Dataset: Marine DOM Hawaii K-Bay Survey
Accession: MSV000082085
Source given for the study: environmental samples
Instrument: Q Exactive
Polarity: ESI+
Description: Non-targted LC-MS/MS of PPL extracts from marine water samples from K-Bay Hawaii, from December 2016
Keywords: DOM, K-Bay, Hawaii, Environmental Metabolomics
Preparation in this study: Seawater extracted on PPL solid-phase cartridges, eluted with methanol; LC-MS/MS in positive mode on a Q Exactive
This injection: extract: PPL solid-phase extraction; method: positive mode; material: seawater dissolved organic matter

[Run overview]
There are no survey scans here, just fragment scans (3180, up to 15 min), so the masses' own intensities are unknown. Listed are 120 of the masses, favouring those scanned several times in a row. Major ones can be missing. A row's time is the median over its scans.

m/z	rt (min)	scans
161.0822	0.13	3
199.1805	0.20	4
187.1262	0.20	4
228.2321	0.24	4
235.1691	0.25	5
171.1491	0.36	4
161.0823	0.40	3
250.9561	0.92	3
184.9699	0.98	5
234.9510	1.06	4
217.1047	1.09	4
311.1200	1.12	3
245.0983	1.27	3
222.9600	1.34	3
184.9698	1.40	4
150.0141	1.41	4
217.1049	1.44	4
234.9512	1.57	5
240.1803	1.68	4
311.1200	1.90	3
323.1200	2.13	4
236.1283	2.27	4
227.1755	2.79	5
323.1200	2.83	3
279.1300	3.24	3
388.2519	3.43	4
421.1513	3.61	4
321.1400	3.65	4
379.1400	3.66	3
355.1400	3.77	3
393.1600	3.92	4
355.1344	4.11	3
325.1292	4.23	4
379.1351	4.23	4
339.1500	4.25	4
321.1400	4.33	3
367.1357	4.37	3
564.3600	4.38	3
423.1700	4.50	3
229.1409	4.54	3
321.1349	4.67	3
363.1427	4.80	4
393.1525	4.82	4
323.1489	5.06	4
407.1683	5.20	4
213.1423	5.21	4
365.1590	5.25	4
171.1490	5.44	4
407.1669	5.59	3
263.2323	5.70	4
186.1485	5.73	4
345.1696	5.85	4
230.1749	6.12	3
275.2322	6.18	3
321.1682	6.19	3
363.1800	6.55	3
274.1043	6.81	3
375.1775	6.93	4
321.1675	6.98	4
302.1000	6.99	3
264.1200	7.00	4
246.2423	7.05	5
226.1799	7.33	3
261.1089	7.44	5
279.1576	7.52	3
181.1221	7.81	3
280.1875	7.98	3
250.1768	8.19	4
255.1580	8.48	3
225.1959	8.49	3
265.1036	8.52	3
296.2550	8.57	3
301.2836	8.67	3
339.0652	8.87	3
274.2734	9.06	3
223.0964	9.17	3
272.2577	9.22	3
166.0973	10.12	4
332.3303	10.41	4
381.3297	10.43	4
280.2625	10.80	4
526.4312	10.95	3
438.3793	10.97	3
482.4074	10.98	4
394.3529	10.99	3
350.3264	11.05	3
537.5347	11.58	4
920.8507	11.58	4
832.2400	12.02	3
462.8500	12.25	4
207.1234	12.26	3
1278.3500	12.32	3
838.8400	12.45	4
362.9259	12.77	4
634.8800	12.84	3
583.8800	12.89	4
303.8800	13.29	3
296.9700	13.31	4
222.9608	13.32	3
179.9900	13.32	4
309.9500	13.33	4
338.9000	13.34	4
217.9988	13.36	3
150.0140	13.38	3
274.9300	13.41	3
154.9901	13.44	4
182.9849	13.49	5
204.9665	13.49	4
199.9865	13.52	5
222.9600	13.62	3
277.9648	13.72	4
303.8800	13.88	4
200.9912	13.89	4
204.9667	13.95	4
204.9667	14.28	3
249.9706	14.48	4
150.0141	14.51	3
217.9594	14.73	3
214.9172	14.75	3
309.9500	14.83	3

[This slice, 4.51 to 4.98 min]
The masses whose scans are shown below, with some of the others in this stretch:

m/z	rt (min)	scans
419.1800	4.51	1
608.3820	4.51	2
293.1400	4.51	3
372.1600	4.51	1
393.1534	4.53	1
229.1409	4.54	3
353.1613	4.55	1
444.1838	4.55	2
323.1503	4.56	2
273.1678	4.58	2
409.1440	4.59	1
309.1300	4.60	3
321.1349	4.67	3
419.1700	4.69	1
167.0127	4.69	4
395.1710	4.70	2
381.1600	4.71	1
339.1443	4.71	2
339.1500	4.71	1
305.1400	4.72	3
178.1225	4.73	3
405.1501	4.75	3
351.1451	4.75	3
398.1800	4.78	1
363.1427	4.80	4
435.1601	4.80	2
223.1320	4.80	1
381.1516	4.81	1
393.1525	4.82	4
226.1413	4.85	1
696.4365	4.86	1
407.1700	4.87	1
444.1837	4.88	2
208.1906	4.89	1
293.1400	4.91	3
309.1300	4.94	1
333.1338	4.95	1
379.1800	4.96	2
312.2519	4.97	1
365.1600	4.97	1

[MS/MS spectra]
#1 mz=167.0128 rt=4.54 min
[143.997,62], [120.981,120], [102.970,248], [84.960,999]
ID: Likely inorganic or metal-containing ion.

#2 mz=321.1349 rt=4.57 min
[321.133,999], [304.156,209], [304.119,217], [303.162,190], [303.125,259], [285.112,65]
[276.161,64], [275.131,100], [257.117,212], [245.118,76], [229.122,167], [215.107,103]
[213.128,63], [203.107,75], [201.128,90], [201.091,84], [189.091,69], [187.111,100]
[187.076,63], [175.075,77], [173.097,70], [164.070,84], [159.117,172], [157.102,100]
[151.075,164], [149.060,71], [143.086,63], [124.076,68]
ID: Precursor loses H2O to 303.125. Low-mass fragments fit 159.117 C12H15+, 157.102 C12H13+, 143.086 C11H11+. No formula scored well. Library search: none.

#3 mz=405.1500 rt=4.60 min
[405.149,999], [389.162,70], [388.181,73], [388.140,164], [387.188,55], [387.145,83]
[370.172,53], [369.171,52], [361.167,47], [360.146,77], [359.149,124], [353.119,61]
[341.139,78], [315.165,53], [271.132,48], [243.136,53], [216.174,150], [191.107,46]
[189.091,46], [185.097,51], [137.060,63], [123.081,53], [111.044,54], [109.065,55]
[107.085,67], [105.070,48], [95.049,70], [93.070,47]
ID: Low-mass fragments fit 123.081 C8H11O+, 111.044 C6H7O2+, 107.085 C8H11+, 105.070 C8H9+, 93.070 C7H9+. No formula scored well. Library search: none.

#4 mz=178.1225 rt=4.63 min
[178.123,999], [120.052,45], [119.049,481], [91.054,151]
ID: The ion is C11H16NO+.
Peak formulas, by exact mass:
- 91.054 = C7H7+ loss of C4H9NO
- 119.049 = C8H7O+ loss of C3H9N
- 178.123 = C11H16NO+ (precursor)

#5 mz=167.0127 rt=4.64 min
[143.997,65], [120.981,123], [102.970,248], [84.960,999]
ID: Likely inorganic or metal-containing ion.

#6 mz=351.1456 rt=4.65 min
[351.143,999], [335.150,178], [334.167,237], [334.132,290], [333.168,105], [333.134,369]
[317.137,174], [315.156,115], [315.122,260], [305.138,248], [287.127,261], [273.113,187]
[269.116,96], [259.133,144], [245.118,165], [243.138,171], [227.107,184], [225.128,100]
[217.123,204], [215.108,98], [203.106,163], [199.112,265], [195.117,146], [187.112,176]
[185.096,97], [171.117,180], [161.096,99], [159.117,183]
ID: C18H23O7+; most likely C18H22O7 as [M+H]+. No structure assigned.
Peak formulas, by exact mass:
- 159.117 = C12H15+ loss of C6H8O7
- 161.096 = C11H13O+ loss of C7H10O6
- 171.117 = C13H15+ loss of C5H8O7
- 185.096 = C13H13O+ loss of C5H10O6
- 187.112 = C13H15O+ loss of C5H8O6
- 195.117 = C15H15+ loss of C3H8O7
- 199.112 = C14H15O+ loss of C4H8O6
- 203.106 = C13H15O2+ loss of C5H8O5
- 215.108 = C14H15O2+ loss of C4H8O5
- 217.123 = C14H17O2+ loss of C4H6O5
- 225.128 = C16H17O+ loss of C2H6O6
- 227.107 = C15H15O2+ loss of C3H8O5
- 243.138 = C16H19O2+ loss of C2H4O5
- 245.118 = C15H17O3+ loss of C3H6O4
- 259.133 = C16H19O3+ loss of C2H4O4
- 269.116 = C17H17O3+
- 273.113 = C16H17O4+ loss of C2H6O3
- 287.127 = C17H19O4+ loss of CH2O2 + H2O
- 305.138 = C17H21O5+ loss of CH2O2
- 315.122 = C18H19O5+ loss of 2 H2O
- 333.134 = C18H21O6+ loss of H2O
- 351.143 = C18H23O7+ (precursor)

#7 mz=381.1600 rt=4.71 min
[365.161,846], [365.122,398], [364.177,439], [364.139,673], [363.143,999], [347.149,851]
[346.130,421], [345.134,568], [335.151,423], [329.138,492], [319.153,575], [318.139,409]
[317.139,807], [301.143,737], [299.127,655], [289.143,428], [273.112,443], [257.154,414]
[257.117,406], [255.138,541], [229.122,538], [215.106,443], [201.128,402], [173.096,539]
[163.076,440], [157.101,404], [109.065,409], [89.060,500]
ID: Low-mass fragments fit 157.101 C12H13+, 109.065 C7H9O+, 89.060 C4H9O2+. Commonly read as 89.060 (polyethylene glycol unit), though other structures fit. No formula scored well. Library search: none.

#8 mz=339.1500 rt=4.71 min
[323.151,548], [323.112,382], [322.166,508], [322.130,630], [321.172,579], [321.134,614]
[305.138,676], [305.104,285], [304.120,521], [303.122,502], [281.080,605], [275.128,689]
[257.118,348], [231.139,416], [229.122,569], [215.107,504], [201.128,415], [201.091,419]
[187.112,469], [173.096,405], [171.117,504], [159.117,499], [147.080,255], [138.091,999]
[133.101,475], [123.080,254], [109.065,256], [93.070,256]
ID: Low-mass fragments fit 171.117 C13H15+, 159.117 C12H15+, 133.101 C10H13+, 109.065 C7H9O+, 93.070 C7H9+. No formula scored well. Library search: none.

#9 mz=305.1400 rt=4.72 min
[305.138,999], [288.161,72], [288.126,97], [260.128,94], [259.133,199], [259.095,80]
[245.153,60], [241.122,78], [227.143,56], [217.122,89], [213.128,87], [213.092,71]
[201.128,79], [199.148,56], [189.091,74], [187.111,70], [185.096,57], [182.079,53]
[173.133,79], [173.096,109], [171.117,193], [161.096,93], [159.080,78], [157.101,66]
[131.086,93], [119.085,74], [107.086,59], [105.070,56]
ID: Low-mass fragments fit 173.133 C13H17+, 171.117 C13H15+, 157.101 C12H13+, 131.086 C10H11+, 119.085 C9H11+, 107.086 C8H11+, 105.070 C8H9+. No formula scored well. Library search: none.

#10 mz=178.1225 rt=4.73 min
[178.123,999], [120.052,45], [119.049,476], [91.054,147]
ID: The ion is C11H16NO+.
Peak formulas, by exact mass:
- 91.054 = C7H7+ loss of C4H9NO
- 119.049 = C8H7O+ loss of C3H9N
- 178.123 = C11H16NO+ (precursor)

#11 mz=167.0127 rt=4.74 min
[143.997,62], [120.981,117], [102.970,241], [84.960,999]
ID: Likely inorganic or metal-containing ion.

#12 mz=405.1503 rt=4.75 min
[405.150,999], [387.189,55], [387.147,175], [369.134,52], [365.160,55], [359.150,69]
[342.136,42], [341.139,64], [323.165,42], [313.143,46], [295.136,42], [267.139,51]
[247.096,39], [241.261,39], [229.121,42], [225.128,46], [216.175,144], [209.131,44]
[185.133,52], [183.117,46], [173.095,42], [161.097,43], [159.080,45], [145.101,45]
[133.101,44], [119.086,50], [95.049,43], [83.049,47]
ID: Ion formula probably C19H26NaO8+. This scan alone may not settle the call.
Peak formulas, by exact mass:
- 83.049 = C5H7O+
- 95.049 = C6H7O+
- 119.086 = C9H11+
- 133.101 = C10H13+
- 145.101 = C11H13+
- 159.080 = C11H11O+
- 161.097 = C11H13O+
- 173.095 = C12H13O+
- 183.117 = C14H15+
- 185.133 = C14H17+
- 225.128 = C16H17O+
- 229.121 = C15H17O2+ loss of C4H9NaO6
- 247.096 = C14H15O4+ loss of C5H11NaO4
- 267.139 = C18H19O2+
- 365.160 = C19H25O7+ loss of HNaO
- 405.150 = C19H26NaO8+ (precursor)

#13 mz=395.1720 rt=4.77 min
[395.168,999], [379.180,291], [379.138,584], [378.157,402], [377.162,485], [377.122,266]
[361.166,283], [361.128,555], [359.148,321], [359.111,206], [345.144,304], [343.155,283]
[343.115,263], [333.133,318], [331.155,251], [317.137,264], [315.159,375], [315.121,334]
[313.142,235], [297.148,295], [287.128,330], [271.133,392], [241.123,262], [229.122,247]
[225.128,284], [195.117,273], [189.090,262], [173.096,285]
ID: The ion is C20H27O8+.
Peak formulas, by exact mass:
- 173.096 = C12H13O+
- 189.090 = C12H13O2+
- 195.117 = C15H15+
- 225.128 = C16H17O+ loss of C4H10O7
- 229.122 = C15H17O2+ loss of C5H10O6
- 241.123 = C16H17O2+ loss of C4H10O6
- 271.133 = C17H19O3+ loss of C3H8O5
- 287.128 = C17H19O4+ loss of C3H8O4
- 297.148 = C19H21O3+
- 313.142 = C19H21O4+
- 315.121 = C18H19O5+
- 315.159 = C19H23O4+ loss of CH4O4
- 317.137 = C18H21O5+ loss of C2H6O3
- 331.155 = C19H23O5+ loss of CH2O2 + H2O
- 333.133 = C18H21O6+ loss of C2H6O2
- 359.148 = C20H23O6+ loss of 2 H2O
- 361.128 = C19H21O7+
- 379.138 = C19H23O8+ loss of CH4
- 395.168 = C20H27O8+ (precursor)

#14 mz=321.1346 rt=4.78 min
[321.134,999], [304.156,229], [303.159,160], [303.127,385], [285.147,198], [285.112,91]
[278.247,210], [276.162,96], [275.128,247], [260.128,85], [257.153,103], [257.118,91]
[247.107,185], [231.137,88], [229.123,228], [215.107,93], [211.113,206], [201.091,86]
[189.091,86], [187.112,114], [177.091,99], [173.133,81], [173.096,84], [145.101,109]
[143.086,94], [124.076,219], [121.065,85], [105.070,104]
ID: C17H21O6+; most likely C17H20O6 as [M+H]+. No structure assigned. This scan alone may not settle the call.
Peak formulas, by exact mass:
- 105.070 = C8H9+
- 121.065 = C8H9O+
- 143.086 = C11H11+ loss of C6H10O6
- 145.101 = C11H13+ loss of C6H8O6
- 173.096 = C12H13O+ loss of C5H8O5
- 173.133 = C13H17+ loss of C4H4O6
- 177.091 = C11H13O2+ loss of C6H8O4
- 187.112 = C13H15O+ loss of C4H6O5
- 189.091 = C12H13O2+ loss of C5H8O4
- 201.091 = C13H13O2+ loss of C4H8O4
- 211.113 = C15H15O+ loss of C2H6O5
- 215.107 = C14H15O2+ loss of C3H6O4
- 229.123 = C15H17O2+ loss of C2H4O4
- 231.137 = C15H19O2+ loss of C2H2O4
- 257.118 = C16H17O3+ loss of CH2O2 + H2O
- 275.128 = C16H19O4+ loss of CH2O2
- 285.112 = C17H17O4+ loss of 2 H2O
- 321.134 = C17H21O6+ (precursor)

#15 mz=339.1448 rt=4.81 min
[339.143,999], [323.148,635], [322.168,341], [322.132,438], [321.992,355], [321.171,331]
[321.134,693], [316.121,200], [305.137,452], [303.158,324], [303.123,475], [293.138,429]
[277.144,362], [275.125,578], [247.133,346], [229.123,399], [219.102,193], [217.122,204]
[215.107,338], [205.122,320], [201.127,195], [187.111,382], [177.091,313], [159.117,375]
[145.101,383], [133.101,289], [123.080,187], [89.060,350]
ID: Ion formula probably C17H23O7+. This scan alone may not settle the call.
Peak formulas, by exact mass:
- 89.060 = C4H9O2+
- 123.080 = C8H11O+
- 133.101 = C10H13+
- 145.101 = C11H13+ loss of C6H10O7
- 159.117 = C12H15+ loss of C5H8O7
- 177.091 = C11H13O2+ loss of C6H10O5
- 187.111 = C13H15O+ loss of C4H8O6
- 201.127 = C14H17O+ loss of C3H6O6
- 205.122 = C13H17O2+ loss of C4H6O5
- 215.107 = C14H15O2+ loss of C3H8O5
- 217.122 = C14H17O2+ loss of C3H6O5
- 219.102 = C13H15O3+ loss of C4H8O4
- 229.123 = C15H17O2+ loss of C2H6O5
- 247.133 = C15H19O3+ loss of C2H4O4
- 277.144 = C16H21O4+ loss of CH2O3
- 293.138 = C16H21O5+ loss of CH2O2
- 303.123 = C17H19O5+ loss of 2 H2O
- 321.134 = C17H21O6+ loss of H2O
- 339.143 = C17H23O7+ (precursor)

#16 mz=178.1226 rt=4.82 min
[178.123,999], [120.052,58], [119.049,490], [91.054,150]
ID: The ion is C11H16NO+.
Peak formulas, by exact mass:
- 91.054 = C7H7+ loss of C4H9NO
- 119.049 = C8H7O+ loss of C3H9N
- 178.123 = C11H16NO+ (precursor)

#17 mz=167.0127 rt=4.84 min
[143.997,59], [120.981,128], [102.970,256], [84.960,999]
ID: Likely inorganic or metal-containing ion.

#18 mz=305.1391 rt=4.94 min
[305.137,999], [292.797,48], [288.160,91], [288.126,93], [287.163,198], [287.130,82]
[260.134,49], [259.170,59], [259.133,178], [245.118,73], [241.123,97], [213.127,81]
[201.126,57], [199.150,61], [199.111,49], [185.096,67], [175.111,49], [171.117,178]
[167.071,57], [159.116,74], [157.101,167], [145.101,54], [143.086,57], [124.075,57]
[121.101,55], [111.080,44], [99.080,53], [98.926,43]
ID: The ion is C17H21O5+. This scan alone may not settle the call.
Peak formulas, by exact mass:
- 99.080 = C6H11O+
- 111.080 = C7H11O+ loss of C10H10O4
- 121.101 = C9H13+ loss of C8H8O5
- 143.086 = C11H11+ loss of C6H10O5
- 145.101 = C11H13+ loss of C6H8O5
- 157.101 = C12H13+ loss of C5H8O5
- 159.116 = C12H15+ loss of C5H6O5
- 167.071 = C9H11O3+ loss of C8H10O2
- 171.117 = C13H15+ loss of C4H6O5
- 175.111 = C12H15O+ loss of C5H6O4
- 185.096 = C13H13O+ loss of C4H8O4
- 199.111 = C14H15O+ loss of C3H6O4
- 213.127 = C15H17O+ loss of C2H4O4
- 241.123 = C16H17O2+ loss of CH2O2 + H2O
- 245.118 = C15H17O3+ loss of C2H4O2
- 259.133 = C16H19O3+ loss of CH2O2
- 305.137 = C17H21O5+ (precursor)

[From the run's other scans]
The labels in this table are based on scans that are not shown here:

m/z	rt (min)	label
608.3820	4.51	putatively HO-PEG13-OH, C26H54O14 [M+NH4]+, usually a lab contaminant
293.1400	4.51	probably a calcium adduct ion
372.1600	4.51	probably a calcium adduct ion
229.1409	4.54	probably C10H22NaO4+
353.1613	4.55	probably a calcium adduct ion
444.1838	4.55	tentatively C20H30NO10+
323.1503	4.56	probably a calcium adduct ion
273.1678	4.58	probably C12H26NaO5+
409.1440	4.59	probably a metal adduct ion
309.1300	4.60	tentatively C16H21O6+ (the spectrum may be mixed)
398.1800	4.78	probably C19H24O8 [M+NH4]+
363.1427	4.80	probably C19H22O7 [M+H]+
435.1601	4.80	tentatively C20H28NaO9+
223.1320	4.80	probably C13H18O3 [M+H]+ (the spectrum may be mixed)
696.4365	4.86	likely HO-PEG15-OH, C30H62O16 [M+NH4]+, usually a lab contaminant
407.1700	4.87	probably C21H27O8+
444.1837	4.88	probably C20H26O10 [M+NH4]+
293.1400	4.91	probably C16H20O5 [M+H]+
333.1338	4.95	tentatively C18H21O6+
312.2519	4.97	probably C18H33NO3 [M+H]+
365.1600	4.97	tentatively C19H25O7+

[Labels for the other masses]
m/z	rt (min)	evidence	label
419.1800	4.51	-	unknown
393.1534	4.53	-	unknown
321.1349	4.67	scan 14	probably C17H20O6 [M+H]+
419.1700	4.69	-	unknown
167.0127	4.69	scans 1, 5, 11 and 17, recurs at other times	probably an inorganic or metal-containing ion (perhaps background, or a peak's tail)
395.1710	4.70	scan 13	C20H27O8+
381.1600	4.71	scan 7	unknown
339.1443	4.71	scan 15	tentatively C17H23O7+
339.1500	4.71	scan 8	unknown
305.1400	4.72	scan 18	probably C17H21O5+
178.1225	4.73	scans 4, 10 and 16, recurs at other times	C11H16NO+ (perhaps background, or a peak's tail)
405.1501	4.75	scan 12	tentatively C19H26NaO8+
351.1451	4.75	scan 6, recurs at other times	probably C18H22O7 [M+H]+ (perhaps background, or a peak's tail)
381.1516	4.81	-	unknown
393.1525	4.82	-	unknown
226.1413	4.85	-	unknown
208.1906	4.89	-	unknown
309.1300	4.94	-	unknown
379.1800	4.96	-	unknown